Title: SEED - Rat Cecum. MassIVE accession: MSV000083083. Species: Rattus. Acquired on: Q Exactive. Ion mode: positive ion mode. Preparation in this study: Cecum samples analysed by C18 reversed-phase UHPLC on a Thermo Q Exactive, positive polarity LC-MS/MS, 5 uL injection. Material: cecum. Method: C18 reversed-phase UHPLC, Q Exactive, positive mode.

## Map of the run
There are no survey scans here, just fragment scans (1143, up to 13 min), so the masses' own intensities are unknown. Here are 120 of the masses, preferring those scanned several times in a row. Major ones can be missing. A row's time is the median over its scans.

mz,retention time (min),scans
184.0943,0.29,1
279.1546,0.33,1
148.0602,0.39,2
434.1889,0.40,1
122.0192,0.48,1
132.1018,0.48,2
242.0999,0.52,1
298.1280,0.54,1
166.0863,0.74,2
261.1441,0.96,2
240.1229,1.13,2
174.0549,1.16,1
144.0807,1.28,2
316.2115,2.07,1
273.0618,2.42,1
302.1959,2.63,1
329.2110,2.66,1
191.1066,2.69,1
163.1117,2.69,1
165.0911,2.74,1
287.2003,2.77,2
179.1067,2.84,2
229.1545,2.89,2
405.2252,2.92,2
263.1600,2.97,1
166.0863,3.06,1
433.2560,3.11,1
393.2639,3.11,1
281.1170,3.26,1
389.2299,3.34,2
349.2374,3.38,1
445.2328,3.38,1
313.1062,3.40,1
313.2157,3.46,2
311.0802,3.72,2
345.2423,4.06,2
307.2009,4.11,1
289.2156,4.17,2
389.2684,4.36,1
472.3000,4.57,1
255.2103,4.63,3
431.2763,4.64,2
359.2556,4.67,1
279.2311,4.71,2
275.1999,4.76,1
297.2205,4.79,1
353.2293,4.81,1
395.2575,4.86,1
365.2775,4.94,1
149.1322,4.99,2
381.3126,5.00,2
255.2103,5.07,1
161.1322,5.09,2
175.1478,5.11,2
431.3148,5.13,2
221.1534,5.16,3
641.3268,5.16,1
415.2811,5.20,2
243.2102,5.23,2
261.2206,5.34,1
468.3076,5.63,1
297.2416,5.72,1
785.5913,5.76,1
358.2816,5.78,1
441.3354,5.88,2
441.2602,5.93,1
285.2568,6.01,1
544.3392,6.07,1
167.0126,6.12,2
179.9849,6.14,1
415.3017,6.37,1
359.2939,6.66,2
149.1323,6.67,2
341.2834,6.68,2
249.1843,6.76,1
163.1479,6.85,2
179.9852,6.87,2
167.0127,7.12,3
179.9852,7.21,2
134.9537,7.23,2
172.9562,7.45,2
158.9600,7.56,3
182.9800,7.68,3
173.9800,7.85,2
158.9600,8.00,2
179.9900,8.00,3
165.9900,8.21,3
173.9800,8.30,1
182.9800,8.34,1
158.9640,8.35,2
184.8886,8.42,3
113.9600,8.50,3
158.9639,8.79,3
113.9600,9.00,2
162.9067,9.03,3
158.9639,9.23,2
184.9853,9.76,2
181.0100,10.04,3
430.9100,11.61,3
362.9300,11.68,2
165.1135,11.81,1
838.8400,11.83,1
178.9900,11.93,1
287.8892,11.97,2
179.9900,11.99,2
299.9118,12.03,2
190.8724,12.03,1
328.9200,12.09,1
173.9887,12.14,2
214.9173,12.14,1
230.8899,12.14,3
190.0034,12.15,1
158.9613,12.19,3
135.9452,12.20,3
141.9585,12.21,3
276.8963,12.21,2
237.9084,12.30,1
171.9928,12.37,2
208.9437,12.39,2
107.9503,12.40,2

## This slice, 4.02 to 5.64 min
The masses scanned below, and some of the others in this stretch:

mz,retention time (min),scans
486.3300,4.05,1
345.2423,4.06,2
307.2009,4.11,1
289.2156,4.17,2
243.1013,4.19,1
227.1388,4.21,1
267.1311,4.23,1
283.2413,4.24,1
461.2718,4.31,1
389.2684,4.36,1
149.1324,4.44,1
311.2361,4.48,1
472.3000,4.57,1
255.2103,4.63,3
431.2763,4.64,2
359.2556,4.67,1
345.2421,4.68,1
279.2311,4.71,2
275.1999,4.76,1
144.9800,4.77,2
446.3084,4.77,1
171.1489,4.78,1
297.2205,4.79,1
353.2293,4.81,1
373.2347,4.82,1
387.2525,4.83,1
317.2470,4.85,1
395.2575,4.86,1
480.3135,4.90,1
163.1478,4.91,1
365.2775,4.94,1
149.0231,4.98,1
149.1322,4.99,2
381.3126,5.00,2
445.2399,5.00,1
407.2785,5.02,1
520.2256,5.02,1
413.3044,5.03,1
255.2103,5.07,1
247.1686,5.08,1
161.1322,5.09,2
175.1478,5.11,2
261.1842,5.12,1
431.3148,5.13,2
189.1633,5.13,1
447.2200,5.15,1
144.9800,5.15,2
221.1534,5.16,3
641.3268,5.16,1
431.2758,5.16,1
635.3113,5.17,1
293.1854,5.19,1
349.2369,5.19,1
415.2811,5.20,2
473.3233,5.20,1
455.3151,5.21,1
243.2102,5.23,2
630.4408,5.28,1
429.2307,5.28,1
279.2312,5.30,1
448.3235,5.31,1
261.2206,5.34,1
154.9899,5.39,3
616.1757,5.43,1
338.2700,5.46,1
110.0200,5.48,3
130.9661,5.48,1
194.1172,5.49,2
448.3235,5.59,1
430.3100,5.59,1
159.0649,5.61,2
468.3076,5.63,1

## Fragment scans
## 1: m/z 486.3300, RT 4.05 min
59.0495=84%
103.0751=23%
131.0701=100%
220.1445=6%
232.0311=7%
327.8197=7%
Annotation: Fragments with one fitting formula: 131.0701 C6H11O3+, 103.0751 C5H11O2+, 59.0495 C3H7O+.

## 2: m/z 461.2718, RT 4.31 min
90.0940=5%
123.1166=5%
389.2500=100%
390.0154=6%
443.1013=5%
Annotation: Ranked ion formulas (unconfirmed): C21H42NaO9+ 0.09.

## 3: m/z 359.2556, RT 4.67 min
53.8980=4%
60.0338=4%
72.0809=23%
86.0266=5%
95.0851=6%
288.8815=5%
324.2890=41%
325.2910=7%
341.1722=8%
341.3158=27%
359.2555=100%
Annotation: Fragments with one fitting formula: 95.0851 C7H11+, 72.0809 C4H10N+.

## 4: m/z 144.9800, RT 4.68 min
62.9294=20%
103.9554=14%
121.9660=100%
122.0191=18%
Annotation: Reads as inorganic or metal-containing ion. Confidence 0.80.

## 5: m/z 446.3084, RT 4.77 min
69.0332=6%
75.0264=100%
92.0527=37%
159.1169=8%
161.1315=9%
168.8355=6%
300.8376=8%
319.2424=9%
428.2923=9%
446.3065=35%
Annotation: Best ion formula, uncertain: C27H44NO2S+. Confidence 0.51.
Possible structures for C27H45NO3S [M+H-H2O]+ (probability):
- CSCCNC(=O)CCC(C)C1CCC2C3C(=O)CC4CC(O)CCC4(C)C3CCC12C (in silico): 0.14
- something else: 0.86
Assigned peaks:
- 69.0332: C4H5O+
- 75.0264: C3H7S+
- 92.0527: C3H10NS+
- 159.1169: C12H15+
- 161.1315: C12H17+
- 319.2424: C24H31+
- 446.3065: precursor

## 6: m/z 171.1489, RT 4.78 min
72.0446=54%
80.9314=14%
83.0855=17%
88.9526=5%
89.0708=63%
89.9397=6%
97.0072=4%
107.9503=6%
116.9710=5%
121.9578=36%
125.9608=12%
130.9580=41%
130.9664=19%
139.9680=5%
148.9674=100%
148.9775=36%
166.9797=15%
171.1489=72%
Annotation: Likely formula C9H18N2O ([M+H]+, ion C9H19N2O+). Much of the strong signal is not assigned to this ion.

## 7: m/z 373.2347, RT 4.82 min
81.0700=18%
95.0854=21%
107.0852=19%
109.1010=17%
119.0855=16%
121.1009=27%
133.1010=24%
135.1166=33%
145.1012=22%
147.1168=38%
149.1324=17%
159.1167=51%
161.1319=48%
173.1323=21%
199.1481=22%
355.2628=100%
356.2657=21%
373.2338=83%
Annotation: Best ion formula, uncertain: C21H34NaO4+. Confidence 0.50.
Possible structures for C21H34O4 [M+Na]+ (probability):
- Tetrahydrocorticosterone, CC12CC(O)C3C(CCC4CC(O)CCC43C)C1CCC2C(=O)CO: 0.38
- something else: 0.62
Assigned peaks:
- 81.0700: C6H9+
- 95.0854: C7H11+
- 107.0852: C8H11+
- 109.1010: C8H13+
- 119.0855: C9H11+
- 121.1009: C9H13+
- 133.1010: C10H13+
- 135.1166: C10H15+
- 145.1012: C11H13+
- 147.1168: C11H15+
- 149.1324: C11H17+
- 159.1167: C12H15+
- 161.1319: C12H17+
- 173.1323: C13H17+
- 199.1481: C15H19+
- 373.2338: precursor

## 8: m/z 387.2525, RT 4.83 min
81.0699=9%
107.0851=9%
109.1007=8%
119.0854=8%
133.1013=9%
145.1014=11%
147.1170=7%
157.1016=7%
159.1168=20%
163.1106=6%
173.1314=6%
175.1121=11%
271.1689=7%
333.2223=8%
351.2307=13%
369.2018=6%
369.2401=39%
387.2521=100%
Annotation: Ion formula C24H35O4+; adduct and structure open. Confidence 0.99.
Assigned peaks:
- 81.0699: C6H9+
- 107.0851: C8H11+
- 109.1007: C8H13+
- 119.0854: C9H11+
- 133.1013: C10H13+
- 145.1014: C11H13+
- 147.1170: C11H15+
- 157.1016: C12H13+
- 159.1168: C12H15+
- 163.1106: C11H15O+
- 173.1314: C13H17+
- 175.1121: C12H15O+
- 271.1689: C18H23O2+
- 351.2307: C24H31O2+ loss of 2 H2O
- 387.2521: precursor

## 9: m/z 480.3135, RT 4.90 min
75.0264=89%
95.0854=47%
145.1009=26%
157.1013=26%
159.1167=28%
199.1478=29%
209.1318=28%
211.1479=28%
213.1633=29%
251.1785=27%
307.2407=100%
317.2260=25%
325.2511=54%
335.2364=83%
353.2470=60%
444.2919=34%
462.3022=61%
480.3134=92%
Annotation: Likely formula C27H45NO4S ([M+H]+, ion C27H46NO4S+). Confidence 0.95.
Possible structures for C27H45NO4S [M+H]+ (probability):
- CSCCNC(=O)C=CC(C)C1CCC2C3C(O)C(O)C4CC(O)CCC4(C)C3CCC12C (in silico): 0.11
- CSCCNC(=O)CC=C(C)C1CCC2C3C(O)CC4CC(O)CCC4(C)C3CC(O)C12C (in silico): 0.04
- something else: 0.85
Assigned peaks:
- 75.0264: C3H7S+
- 95.0854: C7H11+
- 145.1009: C11H13+
- 157.1013: C12H13+
- 159.1167: C12H15+
- 199.1478: C15H19+
- 209.1318: C16H17+
- 211.1479: C16H19+
- 213.1633: C16H21+
- 251.1785: C19H23+
- 317.2260: C24H29+
- 325.2511: C23H33O+
- 335.2364: C24H31O+
- 353.2470: C24H33O2+
- 444.2919: C27H42NO2S+ loss of 2 H2O
- 462.3022: C27H44NO3S+ loss of H2O
- 480.3134: precursor

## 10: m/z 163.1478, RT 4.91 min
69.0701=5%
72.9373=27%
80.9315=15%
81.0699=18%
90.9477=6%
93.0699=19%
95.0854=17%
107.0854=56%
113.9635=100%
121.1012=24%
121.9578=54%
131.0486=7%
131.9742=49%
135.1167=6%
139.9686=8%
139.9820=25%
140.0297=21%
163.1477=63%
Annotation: Ion formula C12H19+; adduct and structure open. This scan alone may not settle the call. Much of the strong signal is not assigned to this ion.

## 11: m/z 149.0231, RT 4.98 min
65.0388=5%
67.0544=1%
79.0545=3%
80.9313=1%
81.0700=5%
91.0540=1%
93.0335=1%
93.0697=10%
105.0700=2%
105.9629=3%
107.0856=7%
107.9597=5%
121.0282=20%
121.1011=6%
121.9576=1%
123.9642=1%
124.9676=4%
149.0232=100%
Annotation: Ion formula C8H5O3+; adduct and structure open.

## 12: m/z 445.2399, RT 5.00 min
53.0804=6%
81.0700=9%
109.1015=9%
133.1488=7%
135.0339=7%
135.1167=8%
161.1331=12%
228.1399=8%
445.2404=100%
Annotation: Tentatively C=C(C=C(N=NC)c1ccccc1F)C1CCC(C)(C(=O)Nc2ccccc2C#N)C1(C)C (C27H29FN4O, [M+H]+). Confidence 0.59.
Possible structures for C27H29FN4O [M+H]+ (probability):
- C=C(C=C(N=NC)c1ccccc1F)C1CCC(C)(C(=O)Nc2ccccc2C#N)C1(C)C: 0.59
- something else: 0.41
Assigned peaks:
- 81.0700: C6H9+
- 109.1015: C8H13+
- 135.1167: C10H15+
- 445.2404: precursor

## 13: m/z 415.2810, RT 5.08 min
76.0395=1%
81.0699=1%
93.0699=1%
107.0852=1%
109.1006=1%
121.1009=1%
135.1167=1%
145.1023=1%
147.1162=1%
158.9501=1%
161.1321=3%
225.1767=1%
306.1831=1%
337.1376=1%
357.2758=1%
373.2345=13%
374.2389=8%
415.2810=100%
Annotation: Likely formula C24H40O4 ([M+Na]+, ion C24H40NaO4+). Confidence 0.88.
Assigned peaks:
- 81.0699: C6H9+
- 93.0699: C7H9+
- 107.0852: C8H11+
- 109.1006: C8H13+
- 121.1009: C9H13+
- 135.1167: C10H15+
- 147.1162: C11H15+
- 161.1321: C12H17+
- 357.2758: C22H38NaO2+ loss of C2H2O2
- 373.2345: C21H34NaO4+ loss of C3H6
- 415.2810: precursor

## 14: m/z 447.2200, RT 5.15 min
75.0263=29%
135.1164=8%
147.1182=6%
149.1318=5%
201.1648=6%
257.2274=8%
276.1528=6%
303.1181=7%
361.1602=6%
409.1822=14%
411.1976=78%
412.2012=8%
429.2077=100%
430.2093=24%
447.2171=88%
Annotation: Ranked ion formulas (unconfirmed): C23H29F2N4O3+ 0.09. Fragments with one fitting formula: 149.1318 C11H17+, 135.1164 C10H15+.

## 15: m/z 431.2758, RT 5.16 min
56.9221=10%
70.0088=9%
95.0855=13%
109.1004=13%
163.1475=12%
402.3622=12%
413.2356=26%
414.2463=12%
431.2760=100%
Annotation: Best ion formula, uncertain: C24H40NaO5+. This scan alone may not settle the call.

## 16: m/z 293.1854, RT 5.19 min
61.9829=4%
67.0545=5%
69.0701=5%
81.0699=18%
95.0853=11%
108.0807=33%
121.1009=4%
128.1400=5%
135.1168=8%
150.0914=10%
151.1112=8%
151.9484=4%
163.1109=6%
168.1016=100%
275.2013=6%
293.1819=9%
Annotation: Ion formula C16H25N2O3+; adduct and structure open. This scan alone may not settle the call. Confidence 0.96.
Assigned peaks:
- 67.0545: C5H7+
- 69.0701: C5H9+
- 81.0699: C6H9+
- 95.0853: C7H11+
- 108.0807: C7H10N+
- 121.1009: C9H13+
- 135.1168: C10H15+
- 150.0914: C9H12NO+
- 151.1112: C10H15O+
- 163.1109: C11H15O+
- 168.1016: C9H14NO2+

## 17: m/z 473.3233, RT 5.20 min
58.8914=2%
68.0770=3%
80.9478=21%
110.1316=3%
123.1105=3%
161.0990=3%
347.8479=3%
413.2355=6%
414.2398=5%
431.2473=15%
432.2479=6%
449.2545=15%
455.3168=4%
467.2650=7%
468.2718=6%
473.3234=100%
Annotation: Best ion formula, uncertain: C29H45O5+. This scan alone may not settle the call.

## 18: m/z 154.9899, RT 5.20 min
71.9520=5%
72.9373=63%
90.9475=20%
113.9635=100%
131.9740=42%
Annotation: Reads as inorganic or metal-containing ion. Confidence 0.80.

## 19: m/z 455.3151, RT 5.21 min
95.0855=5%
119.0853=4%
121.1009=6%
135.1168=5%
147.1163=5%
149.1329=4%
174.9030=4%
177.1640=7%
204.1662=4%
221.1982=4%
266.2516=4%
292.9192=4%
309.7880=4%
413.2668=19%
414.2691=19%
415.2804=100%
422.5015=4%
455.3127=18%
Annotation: Ion formula C29H43O4+; adduct and structure open. This scan alone may not settle the call.

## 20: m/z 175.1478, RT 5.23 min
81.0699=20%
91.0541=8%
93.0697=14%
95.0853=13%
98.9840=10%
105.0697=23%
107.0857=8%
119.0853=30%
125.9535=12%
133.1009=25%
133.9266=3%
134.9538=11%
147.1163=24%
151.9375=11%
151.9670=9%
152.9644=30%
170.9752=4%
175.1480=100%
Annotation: Ion formula C13H19+; adduct and structure open. This scan alone may not settle the call. Confidence 0.98.
Assigned peaks:
- 81.0699: C6H9+ loss of C7H10
- 91.0541: C7H7+ loss of C6H12
- 93.0697: C7H9+ loss of C6H10
- 95.0853: C7H11+ loss of C6H8
- 105.0697: C8H9+ loss of C5H10
- 107.0857: C8H11+ loss of C5H8
- 119.0853: C9H11+ loss of C4H8
- 133.1009: C10H13+ loss of C3H6
- 147.1163: C11H15+ loss of C2H4
- 175.1480: precursor

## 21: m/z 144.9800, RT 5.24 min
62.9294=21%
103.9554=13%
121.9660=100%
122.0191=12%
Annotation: Reads as inorganic or metal-containing ion. Confidence 0.80.

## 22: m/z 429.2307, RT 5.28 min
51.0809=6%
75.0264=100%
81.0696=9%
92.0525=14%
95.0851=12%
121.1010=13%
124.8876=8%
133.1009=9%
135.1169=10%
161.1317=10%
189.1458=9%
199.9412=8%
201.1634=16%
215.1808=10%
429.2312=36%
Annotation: Fragments with one fitting formula: 161.1317 C12H17+, 135.1169 C10H15+, 133.1009 C10H13+, 121.1010 C9H13+, 95.0851 C7H11+, 81.0696 C6H9+.

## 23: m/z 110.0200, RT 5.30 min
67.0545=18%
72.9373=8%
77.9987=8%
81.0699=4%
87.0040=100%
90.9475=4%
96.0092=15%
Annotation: Reads as inorganic or metal-containing ion. This scan alone may not settle the call. Confidence 0.90.

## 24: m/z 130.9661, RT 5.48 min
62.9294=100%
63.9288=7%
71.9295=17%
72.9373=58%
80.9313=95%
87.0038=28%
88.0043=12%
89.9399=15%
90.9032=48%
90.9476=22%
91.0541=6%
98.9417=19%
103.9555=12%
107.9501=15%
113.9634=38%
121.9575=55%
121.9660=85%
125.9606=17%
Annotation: Reads as inorganic or metal-containing ion. Confidence 0.80.

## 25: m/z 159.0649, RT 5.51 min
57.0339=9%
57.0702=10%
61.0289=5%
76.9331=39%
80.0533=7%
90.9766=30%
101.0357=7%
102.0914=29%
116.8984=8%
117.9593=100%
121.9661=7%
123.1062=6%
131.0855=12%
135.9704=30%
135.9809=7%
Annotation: Reads as inorganic or metal-containing ion. Confidence 0.80.

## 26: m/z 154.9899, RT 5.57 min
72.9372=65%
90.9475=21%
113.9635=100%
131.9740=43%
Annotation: Reads as inorganic or metal-containing ion. Confidence 0.80.

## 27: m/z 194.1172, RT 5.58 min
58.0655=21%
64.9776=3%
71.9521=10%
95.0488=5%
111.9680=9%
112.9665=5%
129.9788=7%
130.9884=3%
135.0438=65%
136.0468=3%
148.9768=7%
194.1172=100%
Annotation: Likely formula C11H16NO2 ([M]+, ion C11H16NO2+). Confidence 0.79.
Possible structures for C11H16NO2 [M]+ (probability):
- (4-carboxyphenyl)methyl-trimethylazanium, C[N+](C)(C)Cc1ccc(C(=O)O)cc1: 0.48
- (3-carboxyphenyl)methyl-trimethylazanium, C[N+](C)(C)Cc1cccc(C(=O)O)c1: 0.03
- something else: 0.49
Assigned peaks:
- 58.0655: C3H8N+
- 95.0488: C6H7O+ loss of C5H9NO
- 135.0438: C8H7O2+ loss of C3H9N
- 194.1172: precursor

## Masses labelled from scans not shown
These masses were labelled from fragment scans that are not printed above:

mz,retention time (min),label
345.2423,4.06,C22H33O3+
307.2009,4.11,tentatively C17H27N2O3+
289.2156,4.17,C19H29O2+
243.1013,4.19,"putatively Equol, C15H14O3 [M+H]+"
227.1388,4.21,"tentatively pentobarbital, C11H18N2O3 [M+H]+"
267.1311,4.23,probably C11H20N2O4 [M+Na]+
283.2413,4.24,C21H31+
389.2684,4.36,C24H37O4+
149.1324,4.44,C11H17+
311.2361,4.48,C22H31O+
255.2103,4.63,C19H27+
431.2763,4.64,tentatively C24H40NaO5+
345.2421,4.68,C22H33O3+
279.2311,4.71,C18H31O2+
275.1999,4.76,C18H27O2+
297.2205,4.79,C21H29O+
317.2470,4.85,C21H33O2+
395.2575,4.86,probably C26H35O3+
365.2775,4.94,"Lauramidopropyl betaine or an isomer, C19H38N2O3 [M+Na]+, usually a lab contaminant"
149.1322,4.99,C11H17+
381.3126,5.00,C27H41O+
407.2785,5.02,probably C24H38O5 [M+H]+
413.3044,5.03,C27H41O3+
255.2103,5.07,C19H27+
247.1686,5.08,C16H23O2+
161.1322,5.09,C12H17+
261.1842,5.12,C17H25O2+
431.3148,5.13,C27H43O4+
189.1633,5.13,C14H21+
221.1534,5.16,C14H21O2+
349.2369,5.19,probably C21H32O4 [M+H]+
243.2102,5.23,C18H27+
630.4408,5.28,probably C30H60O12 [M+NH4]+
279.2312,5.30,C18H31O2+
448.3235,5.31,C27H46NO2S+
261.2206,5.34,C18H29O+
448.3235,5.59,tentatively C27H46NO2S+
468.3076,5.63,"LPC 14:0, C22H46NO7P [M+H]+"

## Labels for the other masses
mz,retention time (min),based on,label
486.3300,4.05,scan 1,no label
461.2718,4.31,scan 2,no label
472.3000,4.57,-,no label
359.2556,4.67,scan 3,no label
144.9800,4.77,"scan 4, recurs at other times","probably an inorganic or metal-containing ion (perhaps background, or a peak's tail)"
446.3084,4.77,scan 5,tentatively C27H44NO2S+
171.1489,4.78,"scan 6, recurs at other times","probably C9H18N2O [M+H]+ (the spectrum may be mixed) (perhaps background, or a peak's tail)"
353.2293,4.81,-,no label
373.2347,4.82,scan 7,tentatively C21H34NaO4+
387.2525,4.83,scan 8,C24H35O4+
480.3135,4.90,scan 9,probably C27H45NO4S [M+H]+
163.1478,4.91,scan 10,probably C12H19+ (the spectrum may be mixed)
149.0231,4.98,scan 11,probably C8H5O3+
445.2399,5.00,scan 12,"tentatively C=C(C=C(N=NC)c1ccccc1F)C1CCC(C)(C(=O)Nc2ccccc2C#N)C1(C)C, C27H29FN4O [M+H]+"
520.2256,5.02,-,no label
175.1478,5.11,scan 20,probably C13H19+
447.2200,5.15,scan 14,no label
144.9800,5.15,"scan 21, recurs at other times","probably an inorganic or metal-containing ion (perhaps background, or a peak's tail)"
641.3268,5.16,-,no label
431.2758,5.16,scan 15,tentatively C24H40NaO5+
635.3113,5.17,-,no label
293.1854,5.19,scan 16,probably C16H25N2O3+
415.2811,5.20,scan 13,probably C24H40O4 [M+Na]+
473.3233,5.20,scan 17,tentatively C29H45O5+
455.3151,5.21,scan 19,probably C29H43O4+
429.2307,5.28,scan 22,no label
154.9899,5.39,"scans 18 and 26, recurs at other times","probably an inorganic or metal-containing ion (perhaps background, or a peak's tail)"
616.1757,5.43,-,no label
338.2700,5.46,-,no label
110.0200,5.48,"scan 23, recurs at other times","probably an inorganic or metal-containing ion (perhaps background, or a peak's tail)"
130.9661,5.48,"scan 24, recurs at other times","probably an inorganic or metal-containing ion (perhaps background, or a peak's tail)"
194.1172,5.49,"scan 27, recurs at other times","probably C11H16NO2 [M]+ (perhaps background, or a peak's tail)"
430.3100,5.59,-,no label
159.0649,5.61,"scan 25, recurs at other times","probably an inorganic or metal-containing ion (perhaps background, or a peak's tail)"